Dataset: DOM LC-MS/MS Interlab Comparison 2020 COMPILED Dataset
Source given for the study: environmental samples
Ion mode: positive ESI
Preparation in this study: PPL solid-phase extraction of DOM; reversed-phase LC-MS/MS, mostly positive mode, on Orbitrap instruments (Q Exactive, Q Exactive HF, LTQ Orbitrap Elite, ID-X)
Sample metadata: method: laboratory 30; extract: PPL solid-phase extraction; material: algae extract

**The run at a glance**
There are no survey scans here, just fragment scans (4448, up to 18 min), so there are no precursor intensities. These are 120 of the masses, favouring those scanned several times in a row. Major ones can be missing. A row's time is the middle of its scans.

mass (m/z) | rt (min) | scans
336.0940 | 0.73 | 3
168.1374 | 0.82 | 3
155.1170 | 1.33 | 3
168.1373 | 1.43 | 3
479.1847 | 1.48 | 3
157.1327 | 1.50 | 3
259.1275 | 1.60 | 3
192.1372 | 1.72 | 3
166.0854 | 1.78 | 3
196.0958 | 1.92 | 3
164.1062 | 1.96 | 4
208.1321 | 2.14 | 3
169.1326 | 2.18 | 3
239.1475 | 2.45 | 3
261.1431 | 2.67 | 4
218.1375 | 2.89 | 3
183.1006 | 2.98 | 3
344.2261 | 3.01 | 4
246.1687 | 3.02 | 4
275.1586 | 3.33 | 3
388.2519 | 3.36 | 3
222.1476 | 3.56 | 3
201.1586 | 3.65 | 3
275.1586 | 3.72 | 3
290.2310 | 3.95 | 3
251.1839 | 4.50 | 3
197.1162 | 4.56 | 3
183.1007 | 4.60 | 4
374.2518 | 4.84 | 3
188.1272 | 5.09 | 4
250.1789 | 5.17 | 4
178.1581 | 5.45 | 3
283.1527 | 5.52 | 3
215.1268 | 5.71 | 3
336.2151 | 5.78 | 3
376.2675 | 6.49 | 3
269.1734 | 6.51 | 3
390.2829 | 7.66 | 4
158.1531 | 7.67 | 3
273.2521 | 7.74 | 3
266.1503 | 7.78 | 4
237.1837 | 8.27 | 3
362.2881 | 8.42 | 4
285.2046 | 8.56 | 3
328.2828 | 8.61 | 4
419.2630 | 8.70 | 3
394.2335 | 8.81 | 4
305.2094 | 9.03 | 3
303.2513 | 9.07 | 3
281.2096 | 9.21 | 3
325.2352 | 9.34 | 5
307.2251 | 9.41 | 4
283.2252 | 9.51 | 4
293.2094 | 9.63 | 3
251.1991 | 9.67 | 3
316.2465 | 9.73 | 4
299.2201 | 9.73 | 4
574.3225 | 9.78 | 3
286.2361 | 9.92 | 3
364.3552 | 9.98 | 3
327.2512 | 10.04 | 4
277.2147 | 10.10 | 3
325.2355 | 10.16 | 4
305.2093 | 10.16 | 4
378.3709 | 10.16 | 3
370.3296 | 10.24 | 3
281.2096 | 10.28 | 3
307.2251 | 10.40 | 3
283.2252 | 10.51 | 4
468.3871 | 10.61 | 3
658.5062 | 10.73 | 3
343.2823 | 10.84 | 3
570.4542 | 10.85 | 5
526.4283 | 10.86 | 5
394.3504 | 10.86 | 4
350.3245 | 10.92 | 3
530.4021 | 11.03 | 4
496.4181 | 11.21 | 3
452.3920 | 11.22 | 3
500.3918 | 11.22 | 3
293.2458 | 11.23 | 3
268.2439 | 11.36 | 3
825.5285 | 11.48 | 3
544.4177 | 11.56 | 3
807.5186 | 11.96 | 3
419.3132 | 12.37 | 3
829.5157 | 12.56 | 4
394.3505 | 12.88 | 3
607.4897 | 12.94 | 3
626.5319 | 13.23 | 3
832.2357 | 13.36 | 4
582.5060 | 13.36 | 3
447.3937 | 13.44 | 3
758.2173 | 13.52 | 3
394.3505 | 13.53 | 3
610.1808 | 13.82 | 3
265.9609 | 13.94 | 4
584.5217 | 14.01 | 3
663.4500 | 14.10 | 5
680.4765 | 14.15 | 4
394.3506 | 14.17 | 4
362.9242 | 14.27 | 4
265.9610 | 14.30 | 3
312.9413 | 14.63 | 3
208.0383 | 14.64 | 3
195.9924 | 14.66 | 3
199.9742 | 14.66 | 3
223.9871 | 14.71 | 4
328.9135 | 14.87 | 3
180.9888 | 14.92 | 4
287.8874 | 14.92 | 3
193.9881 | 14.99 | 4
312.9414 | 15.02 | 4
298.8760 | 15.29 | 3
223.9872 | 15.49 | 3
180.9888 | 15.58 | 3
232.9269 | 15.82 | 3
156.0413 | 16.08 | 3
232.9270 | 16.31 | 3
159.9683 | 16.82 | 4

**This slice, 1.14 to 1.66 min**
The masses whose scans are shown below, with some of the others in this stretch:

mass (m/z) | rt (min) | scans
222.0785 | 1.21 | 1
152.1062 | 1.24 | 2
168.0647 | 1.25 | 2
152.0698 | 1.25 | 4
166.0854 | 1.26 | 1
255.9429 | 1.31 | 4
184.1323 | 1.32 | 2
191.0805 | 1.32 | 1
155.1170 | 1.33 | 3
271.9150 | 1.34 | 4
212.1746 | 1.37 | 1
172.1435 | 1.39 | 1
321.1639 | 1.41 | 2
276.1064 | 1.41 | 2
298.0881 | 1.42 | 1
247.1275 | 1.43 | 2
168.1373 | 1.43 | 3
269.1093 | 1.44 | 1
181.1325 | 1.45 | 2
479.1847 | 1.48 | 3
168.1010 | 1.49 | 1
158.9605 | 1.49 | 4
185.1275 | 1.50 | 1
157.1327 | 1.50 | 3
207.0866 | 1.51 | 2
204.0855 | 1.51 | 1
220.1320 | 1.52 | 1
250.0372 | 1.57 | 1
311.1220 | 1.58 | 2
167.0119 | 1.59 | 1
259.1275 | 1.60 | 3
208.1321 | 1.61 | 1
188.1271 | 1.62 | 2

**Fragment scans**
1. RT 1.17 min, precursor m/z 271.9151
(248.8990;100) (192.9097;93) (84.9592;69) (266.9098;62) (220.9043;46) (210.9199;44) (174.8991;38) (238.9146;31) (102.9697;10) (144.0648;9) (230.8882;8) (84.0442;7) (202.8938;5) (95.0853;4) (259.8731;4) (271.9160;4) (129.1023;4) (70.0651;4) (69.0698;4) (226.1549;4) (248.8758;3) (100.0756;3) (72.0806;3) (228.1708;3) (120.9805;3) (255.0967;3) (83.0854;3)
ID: Likely inorganic or metal-containing ion.

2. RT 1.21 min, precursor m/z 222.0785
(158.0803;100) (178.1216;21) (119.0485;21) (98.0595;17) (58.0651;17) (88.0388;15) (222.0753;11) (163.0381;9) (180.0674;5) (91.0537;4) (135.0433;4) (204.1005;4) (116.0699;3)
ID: Ion C8H16NO4S+, likely [M+H]+ of C8H15NO4S; structure open. Likely class: Carboxylic acids and derivatives.
Peak assignments: 58.0651 C3H8N+; 88.0388 C3H6NO2+; 91.0537 C7H7+; 98.0595 C5H8NO+; 119.0485 C8H7O+; 135.0433 C8H7O2+; 158.0803 C7H12NO3+ loss of CH4OS; 180.0674 C6H14NO3S+ loss of C2H2O

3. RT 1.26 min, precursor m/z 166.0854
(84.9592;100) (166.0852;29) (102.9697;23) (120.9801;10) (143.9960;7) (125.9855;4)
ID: Composition C9H12NO2+; not identified further. Much of the strong signal is not assigned to this ion.

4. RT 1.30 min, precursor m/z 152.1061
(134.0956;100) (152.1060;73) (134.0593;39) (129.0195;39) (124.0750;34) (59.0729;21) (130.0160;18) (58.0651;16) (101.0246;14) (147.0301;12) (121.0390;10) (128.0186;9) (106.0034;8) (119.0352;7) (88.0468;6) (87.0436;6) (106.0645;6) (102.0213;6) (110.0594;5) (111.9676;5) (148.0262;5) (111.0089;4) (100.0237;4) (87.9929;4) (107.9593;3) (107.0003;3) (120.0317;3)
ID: Ion C9H14NO+, likely [M+H]+ of C9H13NO; structure open.
Peak assignments: 58.0651 C3H8N+ loss of C6H6O; 106.0645 C7H8N+ loss of C2H6O; 110.0594 C6H8NO+ loss of C3H6; 124.0750 C7H10NO+ loss of C2H4; 134.0956 C9H12N+ loss of H2O; 152.1060 precursor

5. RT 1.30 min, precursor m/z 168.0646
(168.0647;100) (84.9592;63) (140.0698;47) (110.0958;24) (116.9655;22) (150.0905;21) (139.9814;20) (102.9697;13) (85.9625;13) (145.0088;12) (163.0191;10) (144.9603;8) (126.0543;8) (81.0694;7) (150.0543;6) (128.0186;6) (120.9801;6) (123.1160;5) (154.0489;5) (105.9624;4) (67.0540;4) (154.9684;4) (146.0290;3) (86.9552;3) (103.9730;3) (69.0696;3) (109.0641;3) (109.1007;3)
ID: Ion C8H10NO3+, likely [M+H]+ of C8H9NO3; structure open.

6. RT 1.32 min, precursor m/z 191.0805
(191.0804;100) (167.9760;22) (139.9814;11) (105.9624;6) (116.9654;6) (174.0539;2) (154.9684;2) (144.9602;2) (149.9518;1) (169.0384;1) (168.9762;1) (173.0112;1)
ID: Likely inorganic or metal-containing ion.

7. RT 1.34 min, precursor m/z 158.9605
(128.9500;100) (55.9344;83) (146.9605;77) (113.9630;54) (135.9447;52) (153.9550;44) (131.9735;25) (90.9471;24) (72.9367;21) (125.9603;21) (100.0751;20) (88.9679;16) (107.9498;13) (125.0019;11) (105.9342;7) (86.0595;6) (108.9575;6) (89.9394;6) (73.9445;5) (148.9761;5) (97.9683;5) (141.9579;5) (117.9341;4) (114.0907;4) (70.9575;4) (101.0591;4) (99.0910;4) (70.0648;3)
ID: Likely inorganic or metal-containing ion.

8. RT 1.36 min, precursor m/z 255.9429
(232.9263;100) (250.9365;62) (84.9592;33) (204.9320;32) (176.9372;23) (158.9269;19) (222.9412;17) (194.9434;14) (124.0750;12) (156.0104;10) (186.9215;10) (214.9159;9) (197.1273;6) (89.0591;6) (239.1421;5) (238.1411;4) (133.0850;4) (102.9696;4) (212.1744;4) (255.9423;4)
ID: Likely inorganic or metal-containing ion.

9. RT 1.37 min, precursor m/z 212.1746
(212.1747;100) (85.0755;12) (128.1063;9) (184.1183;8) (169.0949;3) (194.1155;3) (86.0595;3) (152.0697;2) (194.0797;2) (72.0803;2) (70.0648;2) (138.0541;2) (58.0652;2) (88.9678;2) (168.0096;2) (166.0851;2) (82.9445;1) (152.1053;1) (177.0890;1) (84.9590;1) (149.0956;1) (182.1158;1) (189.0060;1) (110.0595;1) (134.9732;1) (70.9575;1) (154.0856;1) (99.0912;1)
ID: Best ion formula, uncertain: C11H22N3O+. This ion alone may not settle the call.
Peak assignments: 58.0652 C3H8N+; 70.0648 C4H8N+; 72.0803 C4H10N+; 85.0755 C4H9N2+; 86.0595 C4H8NO+; 99.0912 C5H11N2+; 110.0595 C6H8NO+; 128.1063 C7H14NO+ loss of C4H8N2; 152.1053 C9H14NO+ loss of C2H8N2; 212.1747 precursor

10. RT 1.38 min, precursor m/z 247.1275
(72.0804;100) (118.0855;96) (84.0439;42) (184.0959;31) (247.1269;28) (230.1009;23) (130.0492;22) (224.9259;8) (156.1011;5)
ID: Likely gamma-glutamylvaline, CC(C)C(NC(=O)CCC(N)C(=O)O)C(=O)O (C10H18N2O5, [M+H]+). Likely class: Carboxylic acids and derivatives.
Candidates for C10H18N2O5 [M+H]+, with the chance of each: gamma-glutamylvaline, CC(C)C(NC(=O)CCC(N)C(=O)O)C(=O)O 0.71; 2-amino-5-[[(1S)-1-carboxybutyl]amino]-5-oxopentanoic acid, CCCC(NC(=O)CCC(N)C(=O)O)C(=O)O 0.04; not listed 0.25
Peak assignments: 72.0804 C4H10N+ valine immonium; 84.0439 C4H6NO+; 118.0855 C5H12NO2+ (*NC(C(=O)O)C(C)C); 130.0492 C5H8NO3+ (*C(=O)CCC(N)C(=O)O); 156.1011 C8H14NO2+ loss of C2H5NO3; 184.0959 C9H14NO3+ loss of CH5NO2; 230.1009 C10H16NO5+ loss of NH3; 247.1269 precursor

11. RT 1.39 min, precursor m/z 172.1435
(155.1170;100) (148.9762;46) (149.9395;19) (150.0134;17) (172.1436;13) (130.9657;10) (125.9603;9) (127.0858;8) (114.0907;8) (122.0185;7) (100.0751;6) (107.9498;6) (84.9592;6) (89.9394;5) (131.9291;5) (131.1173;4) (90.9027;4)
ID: Composition C8H18N3O+; not identified further.
Peak assignments: 100.0751 C5H10NO+ loss of C3H8N2; 114.0907 C6H12NO+ loss of C2H6N2; 127.0858 C6H11N2O+ loss of C2H7N; 131.1173 C6H15N2O+ loss of C2H3N; 155.1170 C8H15N2O+ loss of NH3; 172.1436 precursor

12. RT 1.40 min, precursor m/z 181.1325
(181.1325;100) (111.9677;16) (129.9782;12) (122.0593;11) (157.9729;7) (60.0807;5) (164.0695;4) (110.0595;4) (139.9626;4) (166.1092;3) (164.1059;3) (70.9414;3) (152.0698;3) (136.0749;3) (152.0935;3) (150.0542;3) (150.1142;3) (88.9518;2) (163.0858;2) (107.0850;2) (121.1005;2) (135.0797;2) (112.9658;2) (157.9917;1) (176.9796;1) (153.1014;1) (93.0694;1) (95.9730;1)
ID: Best ion formula, uncertain: C10H17N2O+. This ion alone may not settle the call.

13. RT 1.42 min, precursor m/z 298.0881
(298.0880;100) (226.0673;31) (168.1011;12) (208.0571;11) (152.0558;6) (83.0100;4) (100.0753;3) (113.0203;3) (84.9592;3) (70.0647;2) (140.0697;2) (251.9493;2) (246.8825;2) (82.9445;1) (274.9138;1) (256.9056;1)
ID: Ion C11H17NNaO7+, likely [M+Na]+ of C11H17NO7; structure open.
Peak assignments: 70.0647 C4H8N+; 83.0100 C2H4NaO2+; 100.0753 C5H10NO+; 113.0203 C3H6NaO3+; 140.0697 C7H10NO2+; 168.1011 C9H14NO2+; 208.0571 C8H11NNaO4+ loss of C3H6O3; 226.0673 C8H13NNaO5+ loss of C3H4O2; 298.0880 precursor

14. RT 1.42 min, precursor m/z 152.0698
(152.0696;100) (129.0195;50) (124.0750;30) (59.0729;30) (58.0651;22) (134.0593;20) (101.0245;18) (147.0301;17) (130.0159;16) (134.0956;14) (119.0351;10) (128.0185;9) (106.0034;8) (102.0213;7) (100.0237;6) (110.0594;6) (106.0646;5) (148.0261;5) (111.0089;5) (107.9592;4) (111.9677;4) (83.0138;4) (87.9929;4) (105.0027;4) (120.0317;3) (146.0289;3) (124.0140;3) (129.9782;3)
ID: Composition C8H10NO2+; not identified further.

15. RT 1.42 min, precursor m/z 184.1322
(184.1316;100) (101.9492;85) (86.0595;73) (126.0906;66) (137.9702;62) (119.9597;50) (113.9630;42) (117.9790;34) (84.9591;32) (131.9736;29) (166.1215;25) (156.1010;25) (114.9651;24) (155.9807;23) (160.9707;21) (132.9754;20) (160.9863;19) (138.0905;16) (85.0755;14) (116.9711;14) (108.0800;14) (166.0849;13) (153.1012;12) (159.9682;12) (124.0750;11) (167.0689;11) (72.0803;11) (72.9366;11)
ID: Best ion formula, uncertain: C10H18NO2+. Much of the strong signal is not assigned to this ion.

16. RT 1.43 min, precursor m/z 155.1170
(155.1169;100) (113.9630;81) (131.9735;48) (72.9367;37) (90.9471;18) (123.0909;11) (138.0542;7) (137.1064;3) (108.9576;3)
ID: Composition C8H15N2O+; not identified further. This ion alone may not settle the call. Much of the strong signal is not assigned to this ion.

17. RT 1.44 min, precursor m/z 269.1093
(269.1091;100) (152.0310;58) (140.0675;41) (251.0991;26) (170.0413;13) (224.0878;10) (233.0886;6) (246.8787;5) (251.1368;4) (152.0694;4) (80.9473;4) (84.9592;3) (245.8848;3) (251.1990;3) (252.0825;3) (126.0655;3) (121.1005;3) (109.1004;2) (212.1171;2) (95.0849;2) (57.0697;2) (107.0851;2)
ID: Comes out with scan 10, and the two masses fit one molecule, C10H18N2O5, as [M+H]+ there and [M+Na]+ here. The ion is then C10H18N2NaO5+.
Candidates for C10H18N2O5 [M+Na]+, with the chance of each: gamma-glutamylvaline, CC(C)C(NC(=O)CCC(N)C(=O)O)C(=O)O 0.09; CC(C)C(N)C(=O)OC(=O)CCC(N)C(=O)O 0.07; not listed 0.84
Peak assignments: 109.1004 C8H13+; 121.1005 C9H13+; 140.0675 C5H11NNaO2+; 152.0310 C5H7NNaO3+; 152.0694 C8H10NO2+; 170.0413 C5H9NNaO4+ loss of C5H9NO; 224.0878 C9H15NNaO4+ loss of CH3NO; 251.0991 C10H16N2NaO4+ loss of H2O; 252.0825 C10H15NNaO5+ loss of NH3; 269.1091 precursor

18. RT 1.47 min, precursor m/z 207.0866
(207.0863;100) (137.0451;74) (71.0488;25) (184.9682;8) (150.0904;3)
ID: Ion C9H11N4O2+, likely [M+H]+ of C9H10N4O2; structure open. Likely class: Imidazopyrimidines.
Candidates for C9H10N4O2 [M+H]+, with the chance of each: CC(=O)CCn1cnc2c(=O)[nH]cnc21 (in silico) 0.13; CC(=O)CCn1cnc2nc[nH]c(=O)c21 (in silico) 0.07; 9-(oxolan-2-yl)-1H-purin-6-one, O=c1[nH]cnc2c1ncn2C1CCCO1 0.04; not listed 0.76
Peak assignments: 71.0488 C4H7O+; 137.0451 C5H5N4O+ loss of C4H6O; 207.0863 precursor

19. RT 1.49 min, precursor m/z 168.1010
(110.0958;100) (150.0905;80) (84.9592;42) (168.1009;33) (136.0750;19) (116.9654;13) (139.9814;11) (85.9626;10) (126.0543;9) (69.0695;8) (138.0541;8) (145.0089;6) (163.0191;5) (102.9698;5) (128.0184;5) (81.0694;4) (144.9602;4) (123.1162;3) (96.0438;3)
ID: Ion C9H14NO2+, likely [M+H]+ of C9H13NO2; structure open.
Peak assignments: 69.0695 C5H9+ loss of C4H5NO2; 81.0694 C6H9+ loss of C3H5NO2; 110.0958 C7H12N+ loss of C2H2O2; 126.0543 C6H8NO2+ loss of C3H6; 136.0750 C8H10NO+ loss of CH4O; 138.0541 C7H8NO2+ loss of C2H6; 150.0905 C9H12NO+ loss of H2O; 168.1009 precursor

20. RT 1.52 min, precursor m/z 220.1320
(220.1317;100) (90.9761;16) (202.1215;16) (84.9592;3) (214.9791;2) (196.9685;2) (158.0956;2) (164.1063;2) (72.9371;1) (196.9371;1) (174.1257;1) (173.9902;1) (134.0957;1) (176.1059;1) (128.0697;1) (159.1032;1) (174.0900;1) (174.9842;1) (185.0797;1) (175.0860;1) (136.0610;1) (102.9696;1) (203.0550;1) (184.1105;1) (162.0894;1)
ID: Best ion formula, uncertain: C13H18NO2+.

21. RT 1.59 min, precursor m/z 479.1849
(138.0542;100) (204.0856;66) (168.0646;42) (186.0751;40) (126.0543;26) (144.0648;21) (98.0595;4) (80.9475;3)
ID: Likely (NAG)(NAM)-None, CC(=O)NC1C(OC2C(CO)OC(O)C(NC(C)=O)C2OC(C)C(=O)O)OC(CO)C(O)C1O or a close isomer (C19H32N2O13, [M+H-H2O]+). Likely class: Organooxygen compounds.
Candidates, with the chance of each: (NAG)(NAM)-None, CC(=O)NC1C(OC2C(CO)OC(O)C(NC(C)=O)C2OC(C)C(=O)O)OC(CO)C(O)C1O as [M+H-H2O]+ 0.48; (NAG)(anNAM)-None, CC(=O)NC1C(OC2C3COC(O3)C(NC(C)=O)C2OC(C)C(=O)O)OC(CO)C(O)C1O as [M+H]+ 0.07; beta-MurNAc-(1->4)-GlcpNAc, CC(=O)NC1C(O)OC(CO)C(OC2OC(CO)C(O)C(OC(C)C(=O)O)C2NC(C)=O)C1O as [M+H-H2O]+ 0.07; CC(=O)NC1C(OC(=O)C(C)OC2C(O)C(CO)OC(O)C2NC(C)=O)OC(CO)C(O)C1O as [M+H-H2O]+ 0.03; not listed 0.35
Peak assignments: 126.0543 C6H8NO2+; 138.0542 C7H8NO2+; 144.0648 C6H10NO3+; 168.0646 C8H10NO3+; 186.0751 C8H12NO4+; 204.0856 C8H14NO5+

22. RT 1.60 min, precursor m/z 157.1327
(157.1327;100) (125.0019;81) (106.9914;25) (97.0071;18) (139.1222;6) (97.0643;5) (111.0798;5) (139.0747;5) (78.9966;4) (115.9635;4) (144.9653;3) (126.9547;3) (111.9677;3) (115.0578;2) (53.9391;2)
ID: Best ion formula, uncertain: C8H17N2O+. This spectrum alone may not be enough to confirm it. Much of the strong signal is not assigned to this ion.

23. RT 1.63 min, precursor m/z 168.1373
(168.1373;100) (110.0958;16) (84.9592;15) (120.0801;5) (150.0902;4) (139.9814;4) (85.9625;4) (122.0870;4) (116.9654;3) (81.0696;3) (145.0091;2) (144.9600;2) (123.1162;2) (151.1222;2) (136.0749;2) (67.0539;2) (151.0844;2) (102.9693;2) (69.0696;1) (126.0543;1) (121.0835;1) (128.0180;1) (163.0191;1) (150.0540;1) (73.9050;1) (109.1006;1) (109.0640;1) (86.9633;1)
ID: Composition C10H18NO+; not identified further.

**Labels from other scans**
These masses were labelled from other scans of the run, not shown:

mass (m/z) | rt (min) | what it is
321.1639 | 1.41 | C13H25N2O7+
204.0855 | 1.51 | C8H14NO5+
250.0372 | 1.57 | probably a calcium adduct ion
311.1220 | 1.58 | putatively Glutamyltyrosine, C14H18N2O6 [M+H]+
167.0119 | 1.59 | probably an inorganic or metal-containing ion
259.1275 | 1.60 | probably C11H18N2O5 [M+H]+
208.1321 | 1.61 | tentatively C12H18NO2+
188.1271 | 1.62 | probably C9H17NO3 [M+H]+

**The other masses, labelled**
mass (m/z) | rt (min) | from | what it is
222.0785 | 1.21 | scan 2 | probably C8H15NO4S [M+H]+
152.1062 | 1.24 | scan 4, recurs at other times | probably C9H13NO [M+H]+ (perhaps background, or a peak's tail)
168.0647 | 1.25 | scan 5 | probably C8H9NO3 [M+H]+
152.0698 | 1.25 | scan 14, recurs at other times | probably C8H10NO2+ (perhaps background, or a peak's tail)
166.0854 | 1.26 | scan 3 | probably C9H12NO2+ (the spectrum may be mixed)
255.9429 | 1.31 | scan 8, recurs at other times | probably an inorganic or metal-containing ion (perhaps background, or a peak's tail)
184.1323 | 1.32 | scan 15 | tentatively C10H18NO2+ (the spectrum may be mixed)
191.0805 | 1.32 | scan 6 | probably an inorganic or metal-containing ion
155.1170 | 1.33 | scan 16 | probably C8H15N2O+ (the spectrum may be mixed)
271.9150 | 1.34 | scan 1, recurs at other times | probably an inorganic or metal-containing ion (perhaps background, or a peak's tail)
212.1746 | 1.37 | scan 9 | tentatively C11H22N3O+
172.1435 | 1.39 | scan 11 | C8H18N3O+
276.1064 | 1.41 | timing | probably [M+H]+ of the molecule that gives 298.0881 (C11H17NO7)
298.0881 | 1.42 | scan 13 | probably C11H17NO7 [M+Na]+
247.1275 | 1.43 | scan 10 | likely gamma-glutamylvaline, C10H18N2O5 [M+H]+
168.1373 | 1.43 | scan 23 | probably C10H18NO+
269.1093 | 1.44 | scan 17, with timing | probably [M+Na]+ of the molecule that gives 247.1275 (likely gamma-glutamylvaline)
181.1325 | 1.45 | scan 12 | tentatively C10H17N2O+
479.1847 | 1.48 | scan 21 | likely (NAG)(NAM)-None or an isomer, C19H32N2O13 [M+H-H2O]+
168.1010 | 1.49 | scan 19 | probably C9H13NO2 [M+H]+
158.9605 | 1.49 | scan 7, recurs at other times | probably an inorganic or metal-containing ion (perhaps background, or a peak's tail)
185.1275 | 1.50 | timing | probably [M+NH4]+ of the molecule that gives 168.1010 (C9H13NO2)
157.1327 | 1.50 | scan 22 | tentatively C8H17N2O+ (the spectrum may be mixed)
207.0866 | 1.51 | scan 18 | probably C9H10N4O2 [M+H]+
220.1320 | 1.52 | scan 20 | tentatively C13H18NO2+

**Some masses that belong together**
- At 1.42 min, 2 masses probably come from one molecule, C11H17NO7: 298.0881 [M+Na]+ and 276.1064 [M+H]+.
- At 1.43 min, 2 masses probably come from one molecule, likely gamma-glutamylvaline (C10H18N2O5): 247.1275 [M+H]+ and 269.1093 [M+Na]+.
- At 1.49 min, 2 masses probably come from one molecule, C9H13NO2: 168.1010 [M+H]+ and 185.1275 [M+NH4]+.